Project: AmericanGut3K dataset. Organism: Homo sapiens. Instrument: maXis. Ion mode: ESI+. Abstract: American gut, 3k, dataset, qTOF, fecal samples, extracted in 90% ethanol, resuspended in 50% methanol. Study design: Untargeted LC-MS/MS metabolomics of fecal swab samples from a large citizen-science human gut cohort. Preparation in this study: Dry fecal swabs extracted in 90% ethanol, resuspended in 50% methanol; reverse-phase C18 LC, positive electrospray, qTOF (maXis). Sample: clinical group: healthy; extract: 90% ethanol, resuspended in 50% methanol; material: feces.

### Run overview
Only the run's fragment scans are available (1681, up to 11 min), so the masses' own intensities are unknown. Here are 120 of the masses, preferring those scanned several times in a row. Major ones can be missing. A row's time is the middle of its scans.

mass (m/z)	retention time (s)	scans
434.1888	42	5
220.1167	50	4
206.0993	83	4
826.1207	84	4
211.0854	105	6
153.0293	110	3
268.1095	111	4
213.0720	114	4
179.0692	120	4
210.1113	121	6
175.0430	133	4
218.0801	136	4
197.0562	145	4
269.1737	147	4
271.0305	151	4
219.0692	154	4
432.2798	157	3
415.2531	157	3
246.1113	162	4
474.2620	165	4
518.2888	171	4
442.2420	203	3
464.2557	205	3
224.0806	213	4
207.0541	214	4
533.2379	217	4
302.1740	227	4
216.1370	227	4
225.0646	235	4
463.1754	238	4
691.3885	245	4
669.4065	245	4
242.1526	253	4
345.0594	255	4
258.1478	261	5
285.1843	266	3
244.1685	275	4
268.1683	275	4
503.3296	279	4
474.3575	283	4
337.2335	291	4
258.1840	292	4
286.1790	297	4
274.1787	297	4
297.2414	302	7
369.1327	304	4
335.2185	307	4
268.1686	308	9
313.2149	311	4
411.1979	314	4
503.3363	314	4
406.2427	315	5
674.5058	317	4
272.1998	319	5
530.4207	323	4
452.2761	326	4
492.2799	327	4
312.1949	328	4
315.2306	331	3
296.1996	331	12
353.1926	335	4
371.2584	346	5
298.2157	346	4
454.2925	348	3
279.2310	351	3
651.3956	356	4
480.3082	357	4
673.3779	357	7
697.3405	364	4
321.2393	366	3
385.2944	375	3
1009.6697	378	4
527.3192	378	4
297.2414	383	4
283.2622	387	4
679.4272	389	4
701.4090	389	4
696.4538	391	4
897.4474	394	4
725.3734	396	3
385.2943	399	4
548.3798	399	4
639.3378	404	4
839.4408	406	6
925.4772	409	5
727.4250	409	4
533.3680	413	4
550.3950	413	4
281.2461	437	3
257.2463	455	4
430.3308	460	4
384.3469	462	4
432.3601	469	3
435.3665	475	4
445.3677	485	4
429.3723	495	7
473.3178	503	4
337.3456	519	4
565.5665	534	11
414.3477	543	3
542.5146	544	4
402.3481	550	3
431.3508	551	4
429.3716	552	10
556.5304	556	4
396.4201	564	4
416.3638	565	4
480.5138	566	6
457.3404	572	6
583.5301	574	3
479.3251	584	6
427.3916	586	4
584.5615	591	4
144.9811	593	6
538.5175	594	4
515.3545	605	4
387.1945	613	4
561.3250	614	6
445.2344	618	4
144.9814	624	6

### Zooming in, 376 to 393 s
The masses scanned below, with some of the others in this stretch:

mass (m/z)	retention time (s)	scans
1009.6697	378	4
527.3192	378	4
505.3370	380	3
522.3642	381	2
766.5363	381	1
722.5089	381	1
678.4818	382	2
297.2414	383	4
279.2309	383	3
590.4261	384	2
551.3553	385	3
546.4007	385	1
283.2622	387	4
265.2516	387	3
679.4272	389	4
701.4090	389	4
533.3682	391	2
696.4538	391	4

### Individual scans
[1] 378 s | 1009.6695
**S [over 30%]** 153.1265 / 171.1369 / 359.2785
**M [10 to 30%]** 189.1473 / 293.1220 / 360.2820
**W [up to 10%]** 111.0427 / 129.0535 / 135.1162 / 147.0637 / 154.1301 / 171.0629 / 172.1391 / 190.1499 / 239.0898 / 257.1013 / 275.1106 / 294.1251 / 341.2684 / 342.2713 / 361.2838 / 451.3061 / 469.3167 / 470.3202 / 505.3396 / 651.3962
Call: Ion formula probably C52H97O18+.
Peak formulas, by exact mass:
  359.2785: C20H39O5+
  293.1220: C12H21O8+
  189.1473: C10H21O3+
  171.1369: C10H19O2+
  153.1265: C10H17O+
  147.0637: C6H11O4+
  135.1162: C10H15+
  129.0535: C6H9O3+
  111.0427: C6H7O2+

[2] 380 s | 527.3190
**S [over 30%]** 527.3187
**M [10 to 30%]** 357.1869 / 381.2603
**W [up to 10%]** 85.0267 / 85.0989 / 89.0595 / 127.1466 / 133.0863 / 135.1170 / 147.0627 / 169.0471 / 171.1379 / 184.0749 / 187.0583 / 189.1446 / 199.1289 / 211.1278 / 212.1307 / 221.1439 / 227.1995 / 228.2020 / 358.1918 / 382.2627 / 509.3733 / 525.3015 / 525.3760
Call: Likely Rha-C10-C10, CCCCCCCC(CC(=O)O)OC(=O)CC(CCCCCCC)OC1OC(C)C(O)C(O)C1O or a close isomer (C26H48O9, [M+Na]+). A better scan would help confirm this.
Peak formulas, by exact mass:
  527.3187: C26H48NaO9+ precursor
  227.1995: C14H27O2+
  199.1289: C9H20NaO3+
  187.0583: C8H11O5+
  127.1466: C9H19+
  89.0595: C4H9O2+

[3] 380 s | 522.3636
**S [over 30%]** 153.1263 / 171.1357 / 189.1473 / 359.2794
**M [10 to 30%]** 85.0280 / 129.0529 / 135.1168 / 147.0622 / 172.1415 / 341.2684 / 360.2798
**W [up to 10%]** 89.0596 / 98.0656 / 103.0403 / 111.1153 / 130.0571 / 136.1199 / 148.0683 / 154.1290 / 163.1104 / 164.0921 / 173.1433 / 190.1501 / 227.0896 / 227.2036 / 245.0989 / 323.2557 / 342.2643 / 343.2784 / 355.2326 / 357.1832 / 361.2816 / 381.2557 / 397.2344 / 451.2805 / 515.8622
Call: Comes out with scan 2, and together they fit one molecule, C26H48O9, as [M+Na]+ there and [M+NH4]+ here. The ion is then C26H52NO9+.
Peak formulas, by exact mass:
  359.2794: C23H37NO2+•
  341.2684: C23H35NO+•
  189.1473: C10H21O3+
  153.1263: C10H17O+
  135.1168: C10H15+
  129.0529: C6H9O3+
  85.0280: C4H5O2+

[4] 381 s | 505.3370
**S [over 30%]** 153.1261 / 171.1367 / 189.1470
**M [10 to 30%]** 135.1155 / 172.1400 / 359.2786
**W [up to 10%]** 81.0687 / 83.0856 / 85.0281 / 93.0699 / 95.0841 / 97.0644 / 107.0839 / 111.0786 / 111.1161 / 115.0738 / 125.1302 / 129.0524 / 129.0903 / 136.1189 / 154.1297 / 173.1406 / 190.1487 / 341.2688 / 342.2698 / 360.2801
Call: Appears at about the same time as scan 2, and together they fit one molecule, C26H48O9, as [M+Na]+ there and [M+H]+ here. C26H48O9, seen as [M+H]+. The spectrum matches Rha-C10-C10, CCCCCCCC(CC(=O)O)OC(=O)CC(CCCCCCC)OC1OC(C)C(O)C(O)C1O (MSI level 2). A positional isomer or stereoisomer could give the same spectrum.
Peak formulas, by exact mass:
  359.2786: C20H39O5+
  189.1470: C10H21O3+
  171.1367: C10H19O2+
  153.1261: C10H17O+
  135.1155: C10H15+
  115.0738: C6H11O2+
  111.1161: C8H15+
  107.0839: C8H11+
  97.0644: C6H9O+
  95.0841: C7H11+
  93.0699: C7H9+
  85.0281: C4H5O2+
  83.0856: C6H11+
  81.0687: C6H9+

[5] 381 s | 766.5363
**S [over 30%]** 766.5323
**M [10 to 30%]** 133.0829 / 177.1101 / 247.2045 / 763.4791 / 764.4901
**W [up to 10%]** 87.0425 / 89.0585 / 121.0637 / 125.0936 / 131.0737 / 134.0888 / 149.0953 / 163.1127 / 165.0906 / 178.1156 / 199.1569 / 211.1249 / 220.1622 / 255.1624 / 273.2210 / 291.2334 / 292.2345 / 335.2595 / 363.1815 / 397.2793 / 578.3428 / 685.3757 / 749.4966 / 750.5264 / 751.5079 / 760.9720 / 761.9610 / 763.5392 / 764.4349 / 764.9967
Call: Small ions: 165.0906 C10H13O2+, 149.0953 C10H13O+, 89.0585 C4H9O2+.

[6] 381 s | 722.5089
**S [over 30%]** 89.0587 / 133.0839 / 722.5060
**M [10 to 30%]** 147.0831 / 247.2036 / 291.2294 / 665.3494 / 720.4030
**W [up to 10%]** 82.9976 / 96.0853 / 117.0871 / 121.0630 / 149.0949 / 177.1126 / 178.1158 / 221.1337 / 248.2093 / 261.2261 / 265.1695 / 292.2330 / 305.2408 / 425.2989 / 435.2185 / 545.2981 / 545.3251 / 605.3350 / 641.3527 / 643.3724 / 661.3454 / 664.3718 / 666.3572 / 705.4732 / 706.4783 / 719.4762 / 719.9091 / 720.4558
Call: Ion formula probably C41H73NO7P+. This spectrum alone may not be enough to confirm it.

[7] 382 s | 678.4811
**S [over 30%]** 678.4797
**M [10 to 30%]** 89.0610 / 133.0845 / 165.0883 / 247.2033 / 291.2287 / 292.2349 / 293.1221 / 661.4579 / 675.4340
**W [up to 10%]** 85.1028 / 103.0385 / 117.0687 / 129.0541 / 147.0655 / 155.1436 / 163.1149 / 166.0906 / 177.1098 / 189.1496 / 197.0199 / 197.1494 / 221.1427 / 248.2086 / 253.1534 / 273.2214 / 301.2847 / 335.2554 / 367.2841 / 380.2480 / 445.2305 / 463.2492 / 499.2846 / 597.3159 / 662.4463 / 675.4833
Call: Small ions: 129.0541 C6H9O3+, 117.0687 C9H9+, 103.0385 C4H7O3+.

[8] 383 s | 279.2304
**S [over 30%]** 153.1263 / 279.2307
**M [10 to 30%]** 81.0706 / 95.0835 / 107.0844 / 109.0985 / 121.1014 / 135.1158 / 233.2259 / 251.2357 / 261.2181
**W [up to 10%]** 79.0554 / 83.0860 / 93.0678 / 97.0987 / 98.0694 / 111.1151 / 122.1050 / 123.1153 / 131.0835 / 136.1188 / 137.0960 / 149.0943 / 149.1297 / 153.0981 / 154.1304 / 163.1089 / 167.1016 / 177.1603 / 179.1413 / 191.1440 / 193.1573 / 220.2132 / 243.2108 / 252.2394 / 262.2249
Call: The ion is C18H31O2+. A better scan would help confirm this.
Peak formulas, by exact mass:
  279.2307: C18H31O2+ precursor
  261.2181: C18H29O+ (H2O lost)
  251.2357: C17H31O+ (CO lost)
  233.2259: C17H29+ (CH2O2 lost)
  193.1573: C13H21O+ (C5H10O lost)
  179.1413: C12H19O+
  153.1263: C10H17O+
  149.0943: C10H13O+
  137.0960: C9H13O+
  135.1158: C10H15+
  123.1153: C9H15+
  121.1014: C9H13+
  111.1151: C8H15+
  107.0844: C8H11+

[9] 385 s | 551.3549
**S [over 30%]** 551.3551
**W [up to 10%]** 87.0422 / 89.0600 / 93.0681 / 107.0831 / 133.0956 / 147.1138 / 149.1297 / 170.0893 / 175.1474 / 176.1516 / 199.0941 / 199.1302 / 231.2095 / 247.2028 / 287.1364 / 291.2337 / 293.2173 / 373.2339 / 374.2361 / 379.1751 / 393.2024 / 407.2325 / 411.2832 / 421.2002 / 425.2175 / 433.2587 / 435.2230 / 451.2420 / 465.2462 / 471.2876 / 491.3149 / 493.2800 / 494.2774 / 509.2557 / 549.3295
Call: Ion formula probably C31H51O8+. A better scan would help confirm this.

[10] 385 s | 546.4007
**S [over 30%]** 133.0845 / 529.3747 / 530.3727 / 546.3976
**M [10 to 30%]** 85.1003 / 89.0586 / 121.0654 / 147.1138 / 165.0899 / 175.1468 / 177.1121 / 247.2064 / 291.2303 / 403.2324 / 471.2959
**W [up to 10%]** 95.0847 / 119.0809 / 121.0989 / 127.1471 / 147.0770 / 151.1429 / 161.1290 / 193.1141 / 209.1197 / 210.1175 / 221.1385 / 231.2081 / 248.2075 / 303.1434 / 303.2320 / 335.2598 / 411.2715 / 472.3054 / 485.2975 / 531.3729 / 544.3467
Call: The ion is C29H56NO8+. A better scan would help confirm this.

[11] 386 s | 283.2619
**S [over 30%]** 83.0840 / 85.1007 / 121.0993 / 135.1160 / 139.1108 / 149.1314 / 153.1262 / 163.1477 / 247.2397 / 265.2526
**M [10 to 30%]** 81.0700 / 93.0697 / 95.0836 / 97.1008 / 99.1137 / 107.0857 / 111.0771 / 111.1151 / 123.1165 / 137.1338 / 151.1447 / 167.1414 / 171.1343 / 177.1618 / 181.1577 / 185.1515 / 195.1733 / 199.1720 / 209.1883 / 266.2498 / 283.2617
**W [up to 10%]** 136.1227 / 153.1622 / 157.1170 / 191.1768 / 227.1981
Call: The ion is C18H35O2+.
Peak formulas, by exact mass:
  283.2617: C18H35O2+ precursor
  247.2397: C18H31+ (2 H2O lost)
  227.1981: C14H27O2+ (C4H8 lost)
  209.1883: C14H25O+ (C4H10O lost)
  195.1733: C13H23O+ (C5H12O lost)
  185.1515: C11H21O2+ (C7H14 lost)
  181.1577: C12H21O+
  167.1414: C11H19O+
  153.1622: C11H21+
  153.1262: C10H17O+
  149.1314: C11H17+
  139.1108: C9H15O+
  135.1160: C10H15+
  123.1165: C9H15+
  111.1151: C8H15+
  107.0857: C8H11+
  97.1008: C7H13+
  93.0697: C7H9+
  85.1007: C6H13+
  83.0840: C6H11+
  81.0700: C6H9+

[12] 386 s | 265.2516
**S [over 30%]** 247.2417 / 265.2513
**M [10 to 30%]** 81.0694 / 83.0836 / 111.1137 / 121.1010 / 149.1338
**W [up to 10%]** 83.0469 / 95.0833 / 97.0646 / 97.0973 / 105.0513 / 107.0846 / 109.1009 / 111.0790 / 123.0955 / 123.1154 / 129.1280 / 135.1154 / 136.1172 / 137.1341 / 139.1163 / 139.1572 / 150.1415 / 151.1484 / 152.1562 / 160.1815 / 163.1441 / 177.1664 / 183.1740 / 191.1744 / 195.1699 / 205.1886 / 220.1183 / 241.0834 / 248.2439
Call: The ion is C18H33O+. A better scan would help confirm this.

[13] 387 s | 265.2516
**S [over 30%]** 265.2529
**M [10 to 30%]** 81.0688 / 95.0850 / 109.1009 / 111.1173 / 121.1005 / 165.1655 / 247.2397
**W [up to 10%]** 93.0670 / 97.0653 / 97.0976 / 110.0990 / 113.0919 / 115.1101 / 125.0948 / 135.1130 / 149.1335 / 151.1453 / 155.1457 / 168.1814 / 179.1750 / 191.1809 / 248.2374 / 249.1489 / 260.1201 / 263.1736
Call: Mass differences fit H2O to 247.2397. Candidate ion formulas, none certain: C18H33O+ 0.87. If C18H33O+: fragment formulas: 247.2397 C18H31+, 125.0948 C8H13O+, 121.1005 C9H13+, 115.1101 C7H15O+, 109.1009 C8H13+, 95.0850 C7H11+, 81.0688 C6H9+.

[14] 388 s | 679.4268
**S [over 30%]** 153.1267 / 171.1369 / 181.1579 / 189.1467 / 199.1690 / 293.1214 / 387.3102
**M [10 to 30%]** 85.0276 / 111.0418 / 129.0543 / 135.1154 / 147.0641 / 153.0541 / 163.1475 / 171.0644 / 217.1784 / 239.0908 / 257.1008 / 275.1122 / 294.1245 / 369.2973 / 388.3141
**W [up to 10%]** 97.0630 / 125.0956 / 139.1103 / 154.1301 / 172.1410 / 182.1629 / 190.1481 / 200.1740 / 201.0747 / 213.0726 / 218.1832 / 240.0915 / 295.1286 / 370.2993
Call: Tentatively CCCCCCCCCC(CC(=O)OC(CCCCCCC)CC(=O)O)OC1OC(C)C(O)C(O)C1OC1OC(C)C(O)C(O)C1O or a related isomer (C34H62O13, [M+H]+). Likely class: Fatty Acyls.
Peak formulas, by exact mass:
  369.2973: C22H41O4+
  293.1214: C12H21O8+
  257.1008: C12H17O6+
  239.0908: C12H15O5+
  217.1784: C12H25O3+
  201.0747: C9H13O5+
  189.1467: C10H21O3+
  181.1579: C12H21O+
  171.1369: C10H19O2+
  171.0644: C8H11O4+
  163.1475: C12H19+
  153.1267: C10H17O+
  153.0541: C8H9O3+
  147.0641: C6H11O4+
  135.1154: C10H15+
  129.0543: C6H9O3+
  125.0956: C8H13O+
  85.0276: C4H5O2+
Chance of each structure for C34H62O13 [M+H]+:
  CCCCCCCCCC(CC(=O)OC(CCCCCCC)CC(=O)O)OC1OC(C)C(O)C(O)C1OC1OC(C)C(O)C(O)C1O (0.18)
  CCCCCCCCCC(CC(=O)O)OC(=O)CC(CCCCCCC)OC1OC(C)C(O)C(O)C1OC1OC(C)C(O)C(O)C1O (0.14)
  not listed (0.68)

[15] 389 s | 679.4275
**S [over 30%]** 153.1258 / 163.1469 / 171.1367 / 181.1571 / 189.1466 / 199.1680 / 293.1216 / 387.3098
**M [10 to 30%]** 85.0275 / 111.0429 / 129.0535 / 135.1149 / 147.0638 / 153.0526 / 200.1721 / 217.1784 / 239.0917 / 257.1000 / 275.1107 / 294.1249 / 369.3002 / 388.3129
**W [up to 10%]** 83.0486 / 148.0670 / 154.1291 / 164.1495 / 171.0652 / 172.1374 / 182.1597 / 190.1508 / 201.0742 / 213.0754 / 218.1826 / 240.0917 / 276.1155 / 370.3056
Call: Tentatively CCCCCCCCCC(CC(=O)OC(CCCCCCC)CC(=O)O)OC1OC(C)C(O)C(O)C1OC1OC(C)C(O)C(O)C1O or a related isomer (C34H62O13, [M+H]+).
Peak formulas, by exact mass:
  387.3098: C22H43O5+
  293.1216: C12H21O8+
  275.1107: C12H19O7+
  257.1000: C12H17O6+
  217.1784: C12H25O3+
  213.0754: C10H13O5+
  201.0742: C9H13O5+
  199.1680: C12H23O2+
  189.1466: C10H21O3+
  181.1571: C12H21O+
  171.1367: C10H19O2+
  163.1469: C12H19+
  153.1258: C10H17O+
  147.0638: C6H11O4+
  129.0535: C6H9O3+
  111.0429: C6H7O2+
  85.0275: C4H5O2+
  83.0486: C5H7O+
Chance of each structure for C34H62O13 [M+H]+:
  CCCCCCCCCC(CC(=O)OC(CCCCCCC)CC(=O)O)OC1OC(C)C(O)C(O)C1OC1OC(C)C(O)C(O)C1O (0.18)
  CCCCCCCCCC(CC(=O)O)OC(=O)CC(CCCCCCC)OC1OC(C)C(O)C(O)C1OC1OC(C)C(O)C(O)C1O (0.14)
  not listed (0.68)

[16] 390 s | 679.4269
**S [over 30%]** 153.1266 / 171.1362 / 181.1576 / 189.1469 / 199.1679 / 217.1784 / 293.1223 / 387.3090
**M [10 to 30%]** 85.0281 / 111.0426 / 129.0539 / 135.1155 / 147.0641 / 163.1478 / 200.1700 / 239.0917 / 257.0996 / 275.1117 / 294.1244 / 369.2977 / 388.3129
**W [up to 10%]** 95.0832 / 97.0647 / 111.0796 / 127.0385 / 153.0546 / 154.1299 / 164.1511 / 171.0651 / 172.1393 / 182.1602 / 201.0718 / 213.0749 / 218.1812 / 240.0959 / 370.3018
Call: Tentatively CCCCCCCCCC(CC(=O)OC(CCCCCCC)CC(=O)O)OC1OC(C)C(O)C(O)C1OC1OC(C)C(O)C(O)C1O or a related isomer (C34H62O13, [M+H]+). Likely class: Fatty Acyls.
Peak formulas, by exact mass:
  387.3090: C22H43O5+
  369.2977: C22H41O4+
  293.1223: C12H21O8+
  275.1117: C12H19O7+
  257.0996: C12H17O6+
  217.1784: C12H25O3+
  213.0749: C10H13O5+
  199.1679: C12H23O2+
  189.1469: C10H21O3+
  181.1576: C12H21O+
  171.1362: C10H19O2+
  163.1478: C12H19+
  153.1266: C10H17O+
  153.0546: C8H9O3+
  147.0641: C6H11O4+
  135.1155: C10H15+
  129.0539: C6H9O3+
  111.0426: C6H7O2+
  97.0647: C6H9O+
  85.0281: C4H5O2+
Chance of each structure for C34H62O13 [M+H]+:
  CCCCCCCCCC(CC(=O)OC(CCCCCCC)CC(=O)O)OC1OC(C)C(O)C(O)C1OC1OC(C)C(O)C(O)C1O (0.18)
  CCCCCCCCCC(CC(=O)O)OC(=O)CC(CCCCCCC)OC1OC(C)C(O)C(O)C1OC1OC(C)C(O)C(O)C1O (0.14)
  not listed (0.68)

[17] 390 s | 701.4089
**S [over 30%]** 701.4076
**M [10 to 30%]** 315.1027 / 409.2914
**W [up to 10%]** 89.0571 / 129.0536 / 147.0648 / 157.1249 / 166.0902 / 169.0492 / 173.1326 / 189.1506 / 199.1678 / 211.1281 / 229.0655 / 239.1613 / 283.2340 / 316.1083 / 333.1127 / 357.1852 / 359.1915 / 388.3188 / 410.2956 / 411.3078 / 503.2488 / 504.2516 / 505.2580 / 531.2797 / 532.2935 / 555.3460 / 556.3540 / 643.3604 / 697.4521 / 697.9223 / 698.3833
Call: Appears at about the same time as scan 14, and the two masses fit one molecule, C34H62O13, as [M+H]+ there and [M+Na]+ here. Without that clue: Tentatively CCCCCCCCCC(CC(=O)O)OC(=O)CC(CCCCCCC)OC1OC(C)C(O)C(O)C1OC1OC(C)C(O)C(O)C1O or a related isomer (C34H62O13, [M+Na]+). Likely class: Fatty Acyls.
Peak formulas, by exact mass:
  701.4076: C34H62NaO13+ precursor
  555.3460: C28H52NaO9+
  411.3078: C24H43O5+
  357.1852: C16H30NaO7+
  333.1127: C12H22NaO9+
  315.1027: C12H20NaO8+
  229.0655: C8H14NaO6+
  211.1281: C10H20NaO3+
  199.1678: C12H23O2+
  169.0492: C8H9O4+
  147.0648: C6H11O4+
  129.0536: C6H9O3+
Chance of each structure for C34H62O13 [M+Na]+:
  CCCCCCCCCC(CC(=O)O)OC(=O)CC(CCCCCCC)OC1OC(C)C(O)C(O)C1OC1OC(C)C(O)C(O)C1O (0.38)
  not listed (0.62)

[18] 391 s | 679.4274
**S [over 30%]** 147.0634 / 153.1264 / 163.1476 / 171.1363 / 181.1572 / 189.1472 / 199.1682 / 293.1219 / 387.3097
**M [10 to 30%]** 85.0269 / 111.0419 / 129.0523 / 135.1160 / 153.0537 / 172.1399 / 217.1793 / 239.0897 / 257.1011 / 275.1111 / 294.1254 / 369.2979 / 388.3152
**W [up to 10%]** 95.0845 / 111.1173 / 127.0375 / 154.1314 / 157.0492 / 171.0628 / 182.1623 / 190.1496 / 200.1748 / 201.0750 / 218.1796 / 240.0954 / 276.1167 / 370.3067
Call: Tentatively CCCCCCCCCC(CC(=O)OC(CCCCCCC)CC(=O)O)OC1OC(C)C(O)C(O)C1OC1OC(C)C(O)C(O)C1O or a related isomer (C34H62O13, [M+H]+).
Peak formulas, by exact mass:
  387.3097: C22H43O5+
  369.2979: C22H41O4+
  293.1219: C12H21O8+
  275.1111: C12H19O7+
  257.1011: C12H17O6+
  239.0897: C12H15O5+
  217.1793: C12H25O3+
  201.0750: C9H13O5+
  199.1682: C12H23O2+
  189.1472: C10H21O3+
  181.1572: C12H21O+
  171.1363: C10H19O2+
  163.1476: C12H19+
  153.1264: C10H17O+
  153.0537: C8H9O3+
  147.0634: C6H11O4+
  135.1160: C10H15+
  127.0375: C6H7O3+
  95.0845: C7H11+
  85.0269: C4H5O2+
Chance of each structure for C34H62O13 [M+H]+:
  CCCCCCCCCC(CC(=O)OC(CCCCCCC)CC(=O)O)OC1OC(C)C(O)C(O)C1OC1OC(C)C(O)C(O)C1O (0.18)
  CCCCCCCCCC(CC(=O)O)OC(=O)CC(CCCCCCC)OC1OC(C)C(O)C(O)C1OC1OC(C)C(O)C(O)C1O (0.14)
  not listed (0.68)

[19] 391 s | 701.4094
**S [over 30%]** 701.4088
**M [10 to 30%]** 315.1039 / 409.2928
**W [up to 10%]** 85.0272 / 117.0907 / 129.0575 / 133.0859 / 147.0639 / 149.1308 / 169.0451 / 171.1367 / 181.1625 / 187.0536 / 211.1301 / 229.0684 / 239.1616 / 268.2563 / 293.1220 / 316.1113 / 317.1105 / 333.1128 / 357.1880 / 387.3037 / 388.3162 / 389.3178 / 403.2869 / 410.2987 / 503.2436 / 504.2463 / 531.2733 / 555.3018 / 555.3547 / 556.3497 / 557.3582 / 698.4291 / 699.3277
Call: Comes out with scan 14, and together they fit one molecule, C34H62O13, as [M+H]+ there and [M+Na]+ here. From this scan alone: Small ions: 133.0859 C6H13O3+, 117.0907 C6H13O2+.

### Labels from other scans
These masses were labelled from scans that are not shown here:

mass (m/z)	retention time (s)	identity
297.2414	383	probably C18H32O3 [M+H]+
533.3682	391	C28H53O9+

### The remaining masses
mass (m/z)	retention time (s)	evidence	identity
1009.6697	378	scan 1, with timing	probably [2M+H]+ of the molecule that gives 505.3370 (putatively Rha-C10-C10 or an isomer)
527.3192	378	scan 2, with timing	probably [M+Na]+ of the molecule that gives 505.3370 (putatively Rha-C10-C10 or an isomer)
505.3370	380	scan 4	putatively Rha-C10-C10 or an isomer, C26H48O9 [M+H]+
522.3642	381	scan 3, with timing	probably [M+NH4]+ of the molecule that gives 505.3370 (putatively Rha-C10-C10 or an isomer)
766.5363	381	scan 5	unknown
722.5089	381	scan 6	tentatively C41H73NO7P+
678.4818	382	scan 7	unknown
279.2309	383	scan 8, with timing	probably [M+H-H2O]+ of the molecule that gives 297.2414 (C18H32O3)
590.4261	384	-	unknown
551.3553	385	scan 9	tentatively C31H51O8+
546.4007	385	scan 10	probably C29H56NO8+
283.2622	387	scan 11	C18H35O2+
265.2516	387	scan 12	probably C18H33O+
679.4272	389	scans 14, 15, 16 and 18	tentatively CCCCCCCCCC(CC(=O)OC(CCCCCCC)CC(=O)O)OC1OC(C)C(O)C(O)C1OC1OC(C)C(O)C(O)C1O or an isomer, C34H62O13 [M+H]+
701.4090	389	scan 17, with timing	tentatively CCCCCCCCCC(CC(=O)O)OC(=O)CC(CCCCCCC)OC1OC(C)C(O)C(O)C1OC1OC(C)C(O)C(O)C1O or an isomer, C34H62O13 [M+Na]+, though it may just be [M+Na]+ of the molecule that gives 679.4272 (C34H62O13)
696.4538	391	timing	probably [M+NH4]+ of the molecule that gives 679.4272 (C34H62O13)

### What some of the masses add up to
- At 380 s, 4 masses probably come from one molecule, putatively Rha-C10-C10 or an isomer (C26H48O9): 505.3370 [M+H]+, 527.3192 [M+Na]+, 522.3642 [M+NH4]+ and 1009.6697 [2M+H]+.
- At 383 s, 2 masses probably come from one molecule, C18H32O3: 297.2414 [M+H]+ and 279.2309 [M+H-H2O]+.
- At 389 s, 2 masses probably come from one molecule, tentatively CCCCCCCCCC(CC(=O)OC(CCCCCCC)CC(=O)O)OC1OC(C)C(O)C(O)C1OC1OC(C)C(O)C(O)C1O or an isomer (C34H62O13): 679.4272 [M+H]+ and 696.4538 [M+NH4]+.